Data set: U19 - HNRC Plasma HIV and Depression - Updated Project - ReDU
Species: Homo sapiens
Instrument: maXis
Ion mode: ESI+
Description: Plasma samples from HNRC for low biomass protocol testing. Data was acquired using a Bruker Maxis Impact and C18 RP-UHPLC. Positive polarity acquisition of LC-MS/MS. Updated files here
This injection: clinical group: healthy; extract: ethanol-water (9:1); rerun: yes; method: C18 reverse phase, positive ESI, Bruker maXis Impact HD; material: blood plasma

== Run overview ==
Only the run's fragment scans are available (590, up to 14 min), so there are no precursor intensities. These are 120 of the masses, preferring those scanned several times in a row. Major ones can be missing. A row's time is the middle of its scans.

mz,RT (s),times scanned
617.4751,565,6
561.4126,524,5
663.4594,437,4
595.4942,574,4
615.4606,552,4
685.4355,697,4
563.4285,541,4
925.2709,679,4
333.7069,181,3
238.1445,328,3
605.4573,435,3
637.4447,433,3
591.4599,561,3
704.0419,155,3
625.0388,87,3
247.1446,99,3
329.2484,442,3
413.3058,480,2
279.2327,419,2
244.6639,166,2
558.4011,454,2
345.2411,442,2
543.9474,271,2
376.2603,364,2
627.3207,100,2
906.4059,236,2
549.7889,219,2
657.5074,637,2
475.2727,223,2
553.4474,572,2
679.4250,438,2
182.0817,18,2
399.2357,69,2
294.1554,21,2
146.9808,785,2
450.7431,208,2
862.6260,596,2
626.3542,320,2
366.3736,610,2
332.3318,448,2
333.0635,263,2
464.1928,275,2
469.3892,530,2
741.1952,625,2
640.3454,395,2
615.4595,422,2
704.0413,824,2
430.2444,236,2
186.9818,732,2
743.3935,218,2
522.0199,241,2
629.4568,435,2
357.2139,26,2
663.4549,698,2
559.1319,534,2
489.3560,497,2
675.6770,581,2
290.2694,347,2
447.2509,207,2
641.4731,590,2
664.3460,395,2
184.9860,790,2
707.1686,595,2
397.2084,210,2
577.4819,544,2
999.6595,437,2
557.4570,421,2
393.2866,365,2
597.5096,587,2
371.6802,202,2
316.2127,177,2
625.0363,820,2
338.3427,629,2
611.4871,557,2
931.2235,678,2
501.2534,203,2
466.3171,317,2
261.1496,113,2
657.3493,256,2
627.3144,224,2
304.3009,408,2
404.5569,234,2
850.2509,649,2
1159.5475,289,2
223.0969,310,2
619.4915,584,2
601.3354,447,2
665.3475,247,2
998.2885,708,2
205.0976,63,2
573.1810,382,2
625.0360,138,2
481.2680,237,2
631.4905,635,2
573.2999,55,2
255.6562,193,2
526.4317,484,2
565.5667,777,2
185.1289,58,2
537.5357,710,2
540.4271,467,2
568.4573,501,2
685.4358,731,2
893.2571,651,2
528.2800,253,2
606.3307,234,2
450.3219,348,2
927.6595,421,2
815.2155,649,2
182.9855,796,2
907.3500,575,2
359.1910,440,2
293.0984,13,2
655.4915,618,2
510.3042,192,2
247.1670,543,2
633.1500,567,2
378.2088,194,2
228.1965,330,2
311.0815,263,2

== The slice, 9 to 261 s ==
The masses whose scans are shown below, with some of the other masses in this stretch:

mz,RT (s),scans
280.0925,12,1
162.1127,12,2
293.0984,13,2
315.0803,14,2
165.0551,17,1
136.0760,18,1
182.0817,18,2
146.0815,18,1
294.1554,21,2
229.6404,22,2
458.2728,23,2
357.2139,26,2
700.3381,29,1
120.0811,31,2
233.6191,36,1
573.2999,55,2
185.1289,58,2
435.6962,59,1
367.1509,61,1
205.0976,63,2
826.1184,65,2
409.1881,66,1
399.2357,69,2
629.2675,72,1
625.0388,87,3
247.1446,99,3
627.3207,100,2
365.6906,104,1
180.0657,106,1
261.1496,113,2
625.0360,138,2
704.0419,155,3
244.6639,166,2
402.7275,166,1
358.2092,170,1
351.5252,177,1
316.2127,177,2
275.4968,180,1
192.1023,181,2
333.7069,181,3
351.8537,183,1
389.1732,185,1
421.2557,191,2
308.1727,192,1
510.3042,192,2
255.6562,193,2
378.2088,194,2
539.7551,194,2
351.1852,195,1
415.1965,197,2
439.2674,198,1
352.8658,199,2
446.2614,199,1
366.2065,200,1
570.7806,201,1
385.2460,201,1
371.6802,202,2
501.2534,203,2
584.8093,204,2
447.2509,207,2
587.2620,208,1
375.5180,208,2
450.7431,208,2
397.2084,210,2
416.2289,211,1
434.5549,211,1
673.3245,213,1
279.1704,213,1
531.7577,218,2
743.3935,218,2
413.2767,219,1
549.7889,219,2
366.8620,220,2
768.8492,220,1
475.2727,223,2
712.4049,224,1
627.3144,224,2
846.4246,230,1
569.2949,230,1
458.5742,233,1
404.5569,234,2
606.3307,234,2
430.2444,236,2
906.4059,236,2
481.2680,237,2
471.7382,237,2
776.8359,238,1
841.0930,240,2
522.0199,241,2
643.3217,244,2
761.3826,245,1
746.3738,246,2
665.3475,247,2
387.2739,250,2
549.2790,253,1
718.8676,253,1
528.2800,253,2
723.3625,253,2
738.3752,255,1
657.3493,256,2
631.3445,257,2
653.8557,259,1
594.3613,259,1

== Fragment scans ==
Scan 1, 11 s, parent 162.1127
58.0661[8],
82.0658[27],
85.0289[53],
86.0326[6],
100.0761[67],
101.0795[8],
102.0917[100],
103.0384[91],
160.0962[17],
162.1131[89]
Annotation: Composition C7H16NO3+; not identified further.
Peak formulas, by exact mass: 58.0661 C3H8N+ loss of C4H8O3; 82.0658 C5H8N+; 85.0289 C4H5O2+; 100.0761 C5H10NO+ loss of C2H6O2; 102.0917 C5H12NO+ loss of C2H4O2; 103.0384 C4H7O3+ loss of C3H9N; 162.1131 precursor

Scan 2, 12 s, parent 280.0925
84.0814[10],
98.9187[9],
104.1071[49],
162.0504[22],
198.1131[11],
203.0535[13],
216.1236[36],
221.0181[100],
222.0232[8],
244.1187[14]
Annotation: C8H20NO6P, seen as [M+Na]+; assigned to Glycero-3-phosphocholine, C[N+](C)(C)CCOP(=O)([O-])OCC(O)CO.
Peak formulas, by exact mass: 84.0814 C5H10N+; 104.1071 C5H14NO+ choline; 221.0181 C5H11NaO6P+ loss of C3H9N
Candidates for C8H20NO6P [M+Na]+, with the chance of each: Glycero-3-phosphocholine, C[N+](C)(C)CCOP(=O)([O-])OCC(O)CO (0.91); none of these (0.09)

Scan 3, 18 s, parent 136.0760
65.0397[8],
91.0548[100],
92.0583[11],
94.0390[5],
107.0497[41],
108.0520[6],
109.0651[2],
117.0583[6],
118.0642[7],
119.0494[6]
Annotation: Composition C8H10NO+; not identified further. Possibly formed in the source.
Peak formulas, by exact mass: 65.0397 C5H5+ loss of C3H5NO; 91.0548 C7H7+ loss of CH3NO; 107.0497 C7H7O+ loss of CH3N; 119.0494 C8H7O+ loss of NH3

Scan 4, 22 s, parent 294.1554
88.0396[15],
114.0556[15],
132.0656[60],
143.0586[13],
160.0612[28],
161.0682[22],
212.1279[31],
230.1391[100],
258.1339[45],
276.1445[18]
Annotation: Likely formula C12H23NO7 ([M+H]+, ion C12H24NO7+). Class: Carboxylic acids and derivatives.
Peak formulas, by exact mass: 88.0396 C3H6NO2+; 114.0556 C5H8NO2+ loss of C7H16O5; 132.0656 C5H10NO3+ loss of C7H14O4; 160.0612 C6H10NO4+ loss of C6H14O3; 212.1279 C11H18NO3+; 230.1391 C11H20NO4+ loss of CH2O2 + H2O; 258.1339 C12H20NO5+ loss of 2 H2O; 276.1445 C12H22NO6+ loss of H2O

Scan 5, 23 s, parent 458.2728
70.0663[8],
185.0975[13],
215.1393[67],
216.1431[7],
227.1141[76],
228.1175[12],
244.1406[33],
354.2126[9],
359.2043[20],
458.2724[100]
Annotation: Likely formula C19H35N7O6 ([M+H]+, ion C19H36N7O6+). Class: Polypeptides.
Peak formulas, by exact mass: 70.0663 C4H8N+; 185.0975 C13H13O+; 215.1393 C10H19N2O3+; 227.1141 C9H15N4O3+; 244.1406 C9H18N5O3+; 359.2043 C14H27N6O5+ loss of C5H9NO; 458.2724 precursor
Candidates for C19H35N7O6 [M+H]+, with the chance of each: CC(C)C(NC(=O)C1CCCN1C(=O)C(CCCNC(=N)N)NC(=O)C(N)CO)C(=O)O (in silico) (0.20); none of these (0.80)

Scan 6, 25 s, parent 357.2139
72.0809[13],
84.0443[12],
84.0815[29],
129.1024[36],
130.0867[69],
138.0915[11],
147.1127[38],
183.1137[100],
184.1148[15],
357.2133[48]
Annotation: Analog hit: PyroGlu-Pro-Lys | NCCCCC(NC(=O)C1CCCN1C(=O)C1CCC(=O)N1)C(=O)O | [M+H]+ | delta +2.0157 | +H2. 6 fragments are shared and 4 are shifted. That gives C16H28N4O5 ([M+H]+). The formula is firmer than the structure.
Peak formulas, by exact mass: 72.0809 C4H10N+; 84.0443 C4H6NO+; 84.0815 C5H10N+; 129.1024 C6H13N2O+; 130.0867 C6H12NO2+; 147.1127 C6H15N2O2+; 183.1137 C9H15N2O2+ loss of C7H14N2O3; 357.2133 precursor

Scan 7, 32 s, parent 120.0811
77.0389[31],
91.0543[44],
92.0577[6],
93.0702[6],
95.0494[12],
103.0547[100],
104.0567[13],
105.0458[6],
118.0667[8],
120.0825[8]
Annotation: Composition C8H10N+; not identified further.
Peak formulas, by exact mass: 77.0389 C6H5+ loss of C2H5N; 91.0543 C7H7+ loss of CH3N; 93.0702 C7H9+ loss of HCN; 103.0547 C8H7+ loss of NH3; 120.0825 precursor

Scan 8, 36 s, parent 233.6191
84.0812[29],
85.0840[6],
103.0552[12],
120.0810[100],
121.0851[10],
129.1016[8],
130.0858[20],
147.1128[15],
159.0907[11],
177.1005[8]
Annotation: Formula: undetermined. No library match.

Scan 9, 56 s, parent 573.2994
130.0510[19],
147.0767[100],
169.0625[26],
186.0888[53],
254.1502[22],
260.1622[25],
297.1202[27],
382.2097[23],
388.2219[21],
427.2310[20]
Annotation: [M+H]+ of C23H40N8O9; a weak lead is CCC(C)C(NC(=O)CNC(=O)C(N)CCC(N)=O)C(=O)NC(C)C(=O)NCC(=O)NC(CCC(N)=O)C(=O)O or something close to it. Class: Polypeptides.
Peak formulas, by exact mass: 130.0510 C5H8NO3+; 147.0767 C5H11N2O3+; 254.1502 C12H20N3O3+; 260.1622 C12H18N7+; 297.1202 C12H17N4O5+; 382.2097 C17H28N5O5+ loss of C6H13N3O4; 427.2310 C18H31N6O6+ loss of C5H10N2O3

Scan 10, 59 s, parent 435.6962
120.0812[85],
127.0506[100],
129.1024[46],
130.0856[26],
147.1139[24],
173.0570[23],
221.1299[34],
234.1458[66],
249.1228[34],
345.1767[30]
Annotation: Low-mass fragments fit 129.1024 C6H13N2O+, 127.0506 C5H7N2O2+, 120.0812 C8H10N+. Commonly read as 120.0812 (phenylalanine immonium), though other structures fit. Formula: undetermined. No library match.

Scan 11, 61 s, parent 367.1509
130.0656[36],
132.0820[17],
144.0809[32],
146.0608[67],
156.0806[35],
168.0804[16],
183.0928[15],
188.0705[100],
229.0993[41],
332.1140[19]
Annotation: Likely 1-beta-D-Glucopyranosyl-L-tryptophan, NC(Cc1cn(C2OC(CO)C(O)C(O)C2O)c2ccccc12)C(=O)O (C17H22N2O7, [M+H]+). Class: Nucleoside and nucleotide analogues.
Peak formulas, by exact mass: 130.0656 C9H8N+ indolylmethyl (quinolinium); 132.0820 C9H10N+; 144.0809 C10H10N+; 146.0608 C9H8NO+; 156.0806 C11H10N+; 168.0804 C12H10N+ loss of C5H13NO7; 183.0928 C12H11N2+ loss of C5H12O7; 188.0705 C11H10NO2+ loss of C6H13NO5; 332.1140 C17H18NO6+ loss of H2O + NH3
Candidates for C17H22N2O7 [M+H]+, with the chance of each: 1-beta-D-Glucopyranosyl-L-tryptophan, NC(Cc1cn(C2OC(CO)C(O)C(O)C2O)c2ccccc12)C(=O)O (0.71); Tryptophan 2-C-mannoside, NC(Cc1c(C2OC(CO)C(O)C(O)C2O)[nH]c2ccccc12)C(=O)O (0.09); none of these (0.20)

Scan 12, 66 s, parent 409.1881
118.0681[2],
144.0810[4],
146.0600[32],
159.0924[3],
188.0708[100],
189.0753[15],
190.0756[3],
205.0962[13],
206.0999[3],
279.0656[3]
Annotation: Composition C22H25N4O4+; not identified further. Class: Indoles and derivatives.
Peak formulas, by exact mass: 146.0600 C9H8NO+; 188.0708 C11H10NO2+

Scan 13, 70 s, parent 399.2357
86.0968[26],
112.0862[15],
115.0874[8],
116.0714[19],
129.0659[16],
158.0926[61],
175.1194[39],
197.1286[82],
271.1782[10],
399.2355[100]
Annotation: Likely formula C17H30N6O5 ([M+H]+, ion C17H31N6O5+). Class: Polypeptides.
Peak formulas, by exact mass: 86.0968 C5H12N+; 115.0874 C5H11N2O+; 116.0714 C5H10NO2+; 129.0659 C5H9N2O2+; 158.0926 C6H12N3O2+; 175.1194 C6H15N4O2+; 197.1286 C10H17N2O2+; 399.2355 precursor
Candidates for C17H30N6O5 [M+H]+, with the chance of each: CC(C)CC(NC(=O)C1CCC(=O)N1)C(=O)NC(CCCN=C(N)N)C(=O)O (0.45); Pyroglutamylisoleucylarginine, CCC(C)C(NC(=O)C1CCC(=O)N1)C(=O)NC(CCCN=C(N)N)C(=O)O (0.12); none of these (0.43)

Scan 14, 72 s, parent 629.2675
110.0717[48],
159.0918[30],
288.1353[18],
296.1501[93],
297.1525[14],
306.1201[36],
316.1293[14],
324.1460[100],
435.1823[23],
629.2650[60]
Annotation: Low-mass fragments fit 159.0918 C10H11N2+, 110.0717 C5H8N3+. Commonly read as 159.0918 (tryptophan immonium), 110.0717 (histidine immonium), though other structures fit. Candidate ion formulas, none certain: C27H41N4O13+, score 0.10. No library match.

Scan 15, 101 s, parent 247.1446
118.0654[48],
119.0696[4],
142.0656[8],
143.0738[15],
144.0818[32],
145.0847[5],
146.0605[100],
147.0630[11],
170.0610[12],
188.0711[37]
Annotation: Composition C14H19N2O2+; not identified further. Class: Carboxylic acids and derivatives.
Peak formulas, by exact mass: 118.0654 C8H8N+ loss of C6H11NO2; 142.0656 C10H8N+ loss of C4H11NO2; 143.0738 C10H9N+•; 144.0818 C10H10N+ loss of C4H9NO2; 146.0605 C9H8NO+ loss of C5H11NO; 170.0610 C11H8NO+; 188.0711 C11H10NO2+ loss of C3H9N

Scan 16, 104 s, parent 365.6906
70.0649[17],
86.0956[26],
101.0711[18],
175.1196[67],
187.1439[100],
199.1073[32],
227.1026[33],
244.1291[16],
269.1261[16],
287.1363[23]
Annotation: Low-mass fragments fit 101.0711 C4H9N2O+, 70.0649 C4H8N+. Commonly read as 70.0649 (proline immonium), though other structures fit. Formula: undetermined. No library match.

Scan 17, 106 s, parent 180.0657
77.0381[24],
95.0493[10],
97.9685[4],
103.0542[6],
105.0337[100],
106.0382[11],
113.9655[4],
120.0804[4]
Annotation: Composition C9H10NO3+; not identified further. Class: Benzene and substituted derivatives.
Peak formulas, by exact mass: 77.0381 C6H5+ loss of C3H5NO3; 95.0493 C6H7O+ loss of C3H3NO2; 103.0542 C8H7+ loss of CH3NO3; 105.0337 C7H5O+ loss of C2H5NO2

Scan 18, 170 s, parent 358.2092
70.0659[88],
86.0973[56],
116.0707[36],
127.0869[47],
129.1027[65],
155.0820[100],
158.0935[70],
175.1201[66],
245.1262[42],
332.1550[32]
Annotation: Best ion formula, uncertain: C15H28N5O5+.
Peak formulas, by exact mass: 70.0659 C4H8N+; 86.0973 C5H12N+; 116.0707 C5H10NO2+; 127.0869 C6H11N2O+; 129.1027 C6H13N2O+; 155.0820 C7H11N2O2+; 158.0935 C6H12N3O2+; 175.1201 C6H15N4O2+ loss of C9H13NO3

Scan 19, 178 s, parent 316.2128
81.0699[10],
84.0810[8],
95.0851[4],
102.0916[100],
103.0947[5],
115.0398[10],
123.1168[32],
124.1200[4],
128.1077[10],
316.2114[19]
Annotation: Likely formula C16H29NO5 ([M+H]+, ion C16H30NO5+). Class: Fatty Acyls.
Peak formulas, by exact mass: 81.0699 C6H9+; 84.0810 C5H10N+; 102.0916 C5H12NO+; 115.0398 C5H7O3+; 123.1168 C9H15+ loss of C7H15NO5; 128.1077 C7H14NO+ loss of C9H16O4; 316.2114 precursor
Candidates for C16H29NO5 [M+H]+, with the chance of each: COC(=O)CCC(=O)OCCN1C(C)(C)CC(O)CC1(C)C (0.11); CC1(C)CC(OC(=O)CCCC(=O)O)CC(C)(C)N1CCO (in silico) (0.03); COC(=O)CCC(=O)OC1CC(C)(C)N(CCO)C(C)(C)C1 (in silico) (0.03); none of these (0.83)

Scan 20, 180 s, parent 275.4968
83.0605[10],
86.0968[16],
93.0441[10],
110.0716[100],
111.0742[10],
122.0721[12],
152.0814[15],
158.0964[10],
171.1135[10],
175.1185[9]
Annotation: Formula: undetermined. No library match.

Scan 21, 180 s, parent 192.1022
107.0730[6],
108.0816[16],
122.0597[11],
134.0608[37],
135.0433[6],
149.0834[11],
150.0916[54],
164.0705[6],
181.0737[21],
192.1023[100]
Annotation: Composition C11H14NO2+; not identified further. Class: Pyridines and derivatives.
Peak formulas, by exact mass: 107.0730 C7H9N+•; 108.0816 C7H10N+ loss of C4H4O2; 122.0597 C7H8NO+ loss of C4H6O; 134.0608 C8H8NO+ loss of C3H6O; 149.0834 C9H11NO+•; 150.0916 C9H12NO+ loss of C2H2O; 164.0705 C9H10NO2+ loss of C2H4; 192.1023 precursor

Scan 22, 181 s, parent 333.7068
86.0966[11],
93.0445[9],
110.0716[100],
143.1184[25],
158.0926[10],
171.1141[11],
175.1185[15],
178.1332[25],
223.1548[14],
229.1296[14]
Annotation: Low-mass fragments fit 110.0716 C5H8N3+, 93.0445 C5H5N2+, 86.0966 C5H12N+. Commonly read as 110.0716 (histidine immonium), though other structures fit. Formula: undetermined. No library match.

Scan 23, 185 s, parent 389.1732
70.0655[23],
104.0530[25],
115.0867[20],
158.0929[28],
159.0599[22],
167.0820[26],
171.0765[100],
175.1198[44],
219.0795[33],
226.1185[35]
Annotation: Low-mass fragments fit 171.0765 C7H11N2O3+, 167.0820 C8H11N2O2+, 158.0929 C6H12N3O2+, 115.0867 C5H11N2O+, 70.0655 C4H8N+. Commonly read as 70.0655 (proline immonium), though other structures fit. Formula: undetermined. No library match.

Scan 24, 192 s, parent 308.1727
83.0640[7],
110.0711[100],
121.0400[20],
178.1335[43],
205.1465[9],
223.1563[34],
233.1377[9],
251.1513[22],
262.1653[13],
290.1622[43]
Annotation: Likely formula C14H21N5O3 ([M+H]+, ion C14H22N5O3+). Class: Carboxylic acids and derivatives.
Peak formulas, by exact mass: 110.0711 C5H8N3+ loss of C9H14N2O3; 121.0400 C6H5N2O+ loss of C8H17N3O2; 178.1335 C10H16N3+ loss of C4H6N2O3; 223.1563 C11H19N4O+ loss of C3H3NO2; 251.1513 C12H19N4O2+ loss of C2H3NO; 290.1622 C14H20N5O2+ loss of H2O
Candidates for C14H21N5O3 [M+H]+, with the chance of each: CC(C)CC1NC(=O)CNC(=O)C(Cc2cnc[nH]2)NC1=O (in silico) (0.11); CC(C)CC1NC(=O)C(Cc2cnc[nH]2)NC(=O)CNC1=O (in silico) (0.09); none of these (0.80)

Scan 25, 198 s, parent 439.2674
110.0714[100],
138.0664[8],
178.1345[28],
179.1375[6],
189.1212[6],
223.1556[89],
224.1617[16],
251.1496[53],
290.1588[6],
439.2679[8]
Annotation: Likely formula C20H34N6O5 ([M+H]+, ion C20H35N6O5+). Class: Polypeptides.
Peak formulas, by exact mass: 110.0714 C5H8N3+; 138.0664 C6H8N3O+; 178.1345 C10H16N3+; 223.1556 C11H19N4O+; 439.2679 precursor

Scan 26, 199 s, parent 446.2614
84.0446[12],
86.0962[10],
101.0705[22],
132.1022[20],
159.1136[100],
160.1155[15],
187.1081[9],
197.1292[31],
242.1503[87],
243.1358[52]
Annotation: Likely formula C19H35N5O7 ([M+H]+, ion C19H36N5O7+). Class: Carboxylic acids and derivatives.
Peak formulas, by exact mass: 84.0446 C4H6NO+; 86.0962 C5H12N+; 101.0705 C4H9N2O+; 132.1022 C6H14NO2+; 159.1136 C7H15N2O2+; 187.1081 C8H15N2O3+; 197.1292 C10H17N2O2+; 242.1503 C11H20N3O3+
Candidates for C19H35N5O7 [M+H]+, with the chance of each: CC(C)CC(NC(=O)C(CCC(N)=O)NC(=O)C(NC(=O)C(N)CO)C(C)C)C(=O)O (in silico) (0.11); none of these (0.89)

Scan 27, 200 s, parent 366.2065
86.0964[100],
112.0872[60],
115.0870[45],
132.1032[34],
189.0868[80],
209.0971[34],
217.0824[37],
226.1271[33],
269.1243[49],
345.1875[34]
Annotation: Low-mass fragments fit 115.0870 C5H11N2O+, 112.0872 C5H10N3+, 86.0964 C5H12N+. Commonly read as 86.0964 (leucine or isoleucine immonium), though other structures fit. Formula: undetermined. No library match.

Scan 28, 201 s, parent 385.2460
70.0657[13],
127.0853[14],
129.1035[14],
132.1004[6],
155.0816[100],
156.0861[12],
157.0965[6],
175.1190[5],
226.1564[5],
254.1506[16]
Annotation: Likely formula C18H32N4O5 ([M+H]+, ion C18H33N4O5+). Class: Polypeptides.
Peak formulas, by exact mass: 70.0657 C4H8N+; 129.1035 C6H13N2O+; 155.0816 C7H11N2O2+; 175.1190 C6H15N4O2+; 226.1564 C11H20N3O2+ loss of C7H13NO3; 254.1506 C12H20N3O3+ loss of C6H13NO2
Candidates for C18H32N4O5 [M+H]+, with the chance of each: CC(C)CC(NC(=O)C(NC(=O)CNC(=O)C1CCCN1)C(C)C)C(=O)O (in silico) (0.10); CCC(C)C(NC(=O)C(NC(=O)CNC(=O)C1CCCN1)C(C)C)C(=O)O (in silico) (0.07); none of these (0.83)

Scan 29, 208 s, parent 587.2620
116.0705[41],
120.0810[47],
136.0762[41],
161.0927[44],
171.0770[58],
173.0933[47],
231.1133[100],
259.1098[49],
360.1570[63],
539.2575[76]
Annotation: Precursor loses CH4S to 539.2575. Low-mass fragments fit 171.0770 C7H11N2O3+, 161.0927 C6H13N2O3+, 136.0762 C8H10NO+, 120.0810 C8H10N+, 116.0705 C5H10NO2+. Commonly read as 136.0762 (tyrosine immonium), 120.0810 (phenylalanine immonium), though other structures fit. Formula: undetermined. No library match.

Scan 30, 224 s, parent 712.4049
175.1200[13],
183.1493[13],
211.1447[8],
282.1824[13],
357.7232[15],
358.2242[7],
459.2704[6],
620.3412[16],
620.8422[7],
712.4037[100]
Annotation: Formula: undetermined. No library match.

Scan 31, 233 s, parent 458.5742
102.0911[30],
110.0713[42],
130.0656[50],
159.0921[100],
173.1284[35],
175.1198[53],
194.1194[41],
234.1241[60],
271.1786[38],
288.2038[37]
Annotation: Low-mass fragments fit 159.0921 C10H11N2+, 130.0656 C9H8N+, 110.0713 C5H8N3+. Commonly read as 159.0921 (tryptophan immonium), 130.0656 (indole methylene), 110.0713 (histidine immonium), though other structures fit. Formula: undetermined. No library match.

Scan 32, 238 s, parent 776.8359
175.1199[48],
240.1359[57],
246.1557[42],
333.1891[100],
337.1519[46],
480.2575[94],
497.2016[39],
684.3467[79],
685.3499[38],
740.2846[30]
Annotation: Formula: undetermined. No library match.

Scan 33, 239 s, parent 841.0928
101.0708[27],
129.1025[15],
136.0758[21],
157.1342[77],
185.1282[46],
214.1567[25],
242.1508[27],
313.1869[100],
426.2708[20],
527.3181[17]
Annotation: Low-mass fragments fit 157.1342 C8H17N2O+, 136.0758 C8H10NO+, 129.1025 C6H13N2O+, 101.0708 C4H9N2O+. Commonly read as 136.0758 (tyrosine immonium), though other structures fit. Formula: undetermined. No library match.

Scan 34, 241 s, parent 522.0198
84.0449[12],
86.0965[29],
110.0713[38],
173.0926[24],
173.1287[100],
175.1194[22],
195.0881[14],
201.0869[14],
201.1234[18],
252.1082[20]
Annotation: Low-mass fragments fit 173.1287 C8H17N2O2+, 173.0926 C7H13N2O3+, 110.0713 C5H8N3+, 86.0965 C5H12N+, 84.0449 C4H6NO+. Commonly read as 110.0713 (histidine immonium), 86.0965 (leucine or isoleucine immonium), though other structures fit. Formula: undetermined. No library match.

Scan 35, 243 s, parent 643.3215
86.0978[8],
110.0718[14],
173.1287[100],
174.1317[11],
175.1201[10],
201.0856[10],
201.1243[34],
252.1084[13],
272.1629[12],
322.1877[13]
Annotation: Low-mass fragments fit 173.1287 C8H17N2O2+, 110.0718 C5H8N3+. Formula: undetermined. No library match.

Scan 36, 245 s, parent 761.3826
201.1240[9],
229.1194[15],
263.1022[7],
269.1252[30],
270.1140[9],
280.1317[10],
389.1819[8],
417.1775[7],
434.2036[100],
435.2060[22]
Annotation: Best ion formula, uncertain: C35H53N8O11+. Class: Carboxylic acids and derivatives.
Peak formulas, by exact mass: 201.1240 C9H17N2O3+; 269.1252 C11H17N4O4+; 270.1140 C16H16NO3+; 280.1317 C14H14N7+
Candidates for C35H52N8O11 [M+H]+, with the chance of each: CCC(C)C(NC(=O)C(N)CC(=O)O)C(=O)NC(C(=O)N1CCCC1C(=O)NCC(=O)NC(CC(N)=O)C(=O)NC(Cc1ccccc1)C(=O)O)C(C)C (in silico) (0.10); none of these (0.90)

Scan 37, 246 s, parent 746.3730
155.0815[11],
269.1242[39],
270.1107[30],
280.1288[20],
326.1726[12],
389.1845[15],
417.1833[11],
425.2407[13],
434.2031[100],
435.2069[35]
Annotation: Low-mass fragments fit 155.0815 C7H11N2O2+. Formula: undetermined. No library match.

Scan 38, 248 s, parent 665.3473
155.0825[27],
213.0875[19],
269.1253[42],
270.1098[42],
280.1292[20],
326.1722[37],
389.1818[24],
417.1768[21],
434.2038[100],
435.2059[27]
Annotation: Formula: undetermined. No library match.

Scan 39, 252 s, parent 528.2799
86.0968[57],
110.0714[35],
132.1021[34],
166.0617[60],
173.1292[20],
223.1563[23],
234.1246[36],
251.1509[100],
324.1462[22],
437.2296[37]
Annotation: Low-mass fragments fit 173.1292 C8H17N2O2+, 132.1021 C6H14NO2+, 110.0714 C5H8N3+, 86.0968 C5H12N+. Commonly read as 110.0714 (histidine immonium), 86.0968 (leucine or isoleucine immonium), though other structures fit. Formula: undetermined. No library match.

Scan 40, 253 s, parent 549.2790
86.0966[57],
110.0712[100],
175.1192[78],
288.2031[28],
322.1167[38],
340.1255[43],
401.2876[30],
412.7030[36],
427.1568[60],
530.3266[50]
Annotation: Low-mass fragments fit 110.0712 C5H8N3+, 86.0966 C5H12N+. Commonly read as 110.0712 (histidine immonium), 86.0966 (leucine or isoleucine immonium), though other structures fit. Formula: undetermined. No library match.

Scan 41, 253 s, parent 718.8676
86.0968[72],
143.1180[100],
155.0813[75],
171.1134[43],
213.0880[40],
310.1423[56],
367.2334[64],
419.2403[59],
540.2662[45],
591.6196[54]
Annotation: Low-mass fragments fit 171.1134 C8H15N2O2+, 143.1180 C7H15N2O+, 86.0968 C5H12N+. Commonly read as 86.0968 (leucine or isoleucine immonium), though other structures fit. Formula: undetermined. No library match.

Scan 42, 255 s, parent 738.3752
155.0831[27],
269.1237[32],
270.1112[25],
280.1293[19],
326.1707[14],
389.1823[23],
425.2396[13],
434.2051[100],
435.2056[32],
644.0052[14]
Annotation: Formula: undetermined. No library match.

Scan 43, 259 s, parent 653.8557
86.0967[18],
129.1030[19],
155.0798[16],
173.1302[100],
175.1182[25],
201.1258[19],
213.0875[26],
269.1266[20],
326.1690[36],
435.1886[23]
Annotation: Low-mass fragments fit 129.1030 C6H13N2O+, 86.0967 C5H12N+. Commonly read as 86.0967 (leucine or isoleucine immonium), though other structures fit. Formula: undetermined. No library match.

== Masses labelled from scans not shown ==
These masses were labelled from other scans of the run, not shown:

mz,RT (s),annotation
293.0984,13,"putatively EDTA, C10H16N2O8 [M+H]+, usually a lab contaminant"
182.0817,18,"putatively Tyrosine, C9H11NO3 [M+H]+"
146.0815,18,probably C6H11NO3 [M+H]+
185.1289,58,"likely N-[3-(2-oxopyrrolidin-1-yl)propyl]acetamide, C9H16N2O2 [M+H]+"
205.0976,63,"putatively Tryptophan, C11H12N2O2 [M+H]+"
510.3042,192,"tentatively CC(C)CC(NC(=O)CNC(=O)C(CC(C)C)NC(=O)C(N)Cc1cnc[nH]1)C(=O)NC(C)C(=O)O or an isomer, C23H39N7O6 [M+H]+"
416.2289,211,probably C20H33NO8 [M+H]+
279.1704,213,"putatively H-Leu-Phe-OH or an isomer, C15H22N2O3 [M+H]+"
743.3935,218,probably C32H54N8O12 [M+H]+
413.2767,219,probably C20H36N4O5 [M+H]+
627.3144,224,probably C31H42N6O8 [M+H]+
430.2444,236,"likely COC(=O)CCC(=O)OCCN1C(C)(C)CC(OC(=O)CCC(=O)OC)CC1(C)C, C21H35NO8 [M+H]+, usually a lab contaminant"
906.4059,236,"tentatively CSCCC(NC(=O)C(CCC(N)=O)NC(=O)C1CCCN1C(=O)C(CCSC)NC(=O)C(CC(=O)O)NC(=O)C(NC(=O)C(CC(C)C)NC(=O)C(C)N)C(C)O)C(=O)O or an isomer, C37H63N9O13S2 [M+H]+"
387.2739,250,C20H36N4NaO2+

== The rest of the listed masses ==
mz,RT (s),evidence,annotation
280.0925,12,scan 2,"Glycero-3-phosphocholine, C8H20NO6P [M+Na]+"
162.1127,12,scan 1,C7H16NO3+
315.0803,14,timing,"probably [M+Na]+ of the molecule that gives 293.0984 (putatively EDTA), usually a lab contaminant"
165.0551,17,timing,probably [M+H-NH3]+ of the molecule that gives 182.0817 (putatively Tyrosine)
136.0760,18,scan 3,C8H10NO+
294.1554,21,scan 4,probably C12H23NO7 [M+H]+
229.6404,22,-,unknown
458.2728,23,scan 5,probably C19H35N7O6 [M+H]+
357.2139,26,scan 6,probably C16H28N4O5 [M+H]+
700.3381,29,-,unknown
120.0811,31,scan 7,C8H10N+
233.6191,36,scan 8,unknown
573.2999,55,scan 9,"tentatively CCC(C)C(NC(=O)CNC(=O)C(N)CCC(N)=O)C(=O)NC(C)C(=O)NCC(=O)NC(CCC(N)=O)C(=O)O or an isomer, C23H40N8O9 [M+H]+"
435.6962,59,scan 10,unknown
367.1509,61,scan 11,"likely 1-beta-D-Glucopyranosyl-L-tryptophan, C17H22N2O7 [M+H]+"
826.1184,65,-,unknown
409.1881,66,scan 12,C22H25N4O4+
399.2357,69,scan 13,probably C17H30N6O5 [M+H]+
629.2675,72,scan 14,unknown
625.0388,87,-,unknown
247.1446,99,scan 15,C14H19N2O2+
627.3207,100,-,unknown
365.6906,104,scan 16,unknown
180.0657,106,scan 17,C9H10NO3+
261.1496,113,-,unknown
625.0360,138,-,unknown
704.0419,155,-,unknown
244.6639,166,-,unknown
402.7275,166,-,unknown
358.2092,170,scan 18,tentatively C15H28N5O5+
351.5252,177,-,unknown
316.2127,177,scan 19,probably C16H29NO5 [M+H]+
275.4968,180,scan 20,unknown
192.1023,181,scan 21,C11H14NO2+
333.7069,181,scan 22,unknown
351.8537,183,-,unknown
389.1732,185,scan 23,unknown
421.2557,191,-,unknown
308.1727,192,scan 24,probably C14H21N5O3 [M+H]+
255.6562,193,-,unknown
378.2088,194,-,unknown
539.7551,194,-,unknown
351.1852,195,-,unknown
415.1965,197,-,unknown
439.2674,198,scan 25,probably C20H34N6O5 [M+H]+
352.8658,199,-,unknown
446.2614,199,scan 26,probably C19H35N5O7 [M+H]+
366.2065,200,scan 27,unknown
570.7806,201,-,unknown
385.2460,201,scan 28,probably C18H32N4O5 [M+H]+
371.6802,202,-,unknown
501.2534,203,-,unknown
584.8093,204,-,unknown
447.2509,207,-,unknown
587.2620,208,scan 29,unknown
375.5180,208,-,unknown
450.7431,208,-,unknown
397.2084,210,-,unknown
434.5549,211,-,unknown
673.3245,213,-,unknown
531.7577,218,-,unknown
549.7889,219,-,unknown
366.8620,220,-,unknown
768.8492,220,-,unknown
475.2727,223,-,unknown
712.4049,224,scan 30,unknown
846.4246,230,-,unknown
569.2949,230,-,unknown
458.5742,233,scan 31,unknown
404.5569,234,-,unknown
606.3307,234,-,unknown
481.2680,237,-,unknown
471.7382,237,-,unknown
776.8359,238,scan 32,unknown
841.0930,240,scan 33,unknown
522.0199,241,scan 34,unknown
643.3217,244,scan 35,unknown
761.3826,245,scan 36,tentatively C35H53N8O11+
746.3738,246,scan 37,unknown
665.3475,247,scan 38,unknown
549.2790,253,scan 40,unknown
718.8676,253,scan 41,unknown
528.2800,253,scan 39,unknown
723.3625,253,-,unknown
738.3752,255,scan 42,unknown
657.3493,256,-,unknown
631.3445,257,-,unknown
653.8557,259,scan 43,unknown
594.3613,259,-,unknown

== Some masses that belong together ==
- At 13 s, 2 masses probably come from one molecule, putatively EDTA (C10H16N2O8), usually a lab contaminant: 293.0984 [M+H]+ and 315.0803 [M+Na]+.
- At 18 s, 2 masses probably come from one molecule, putatively Tyrosine (C9H11NO3): 182.0817 [M+H]+ and 165.0551 [M+H-NH3]+.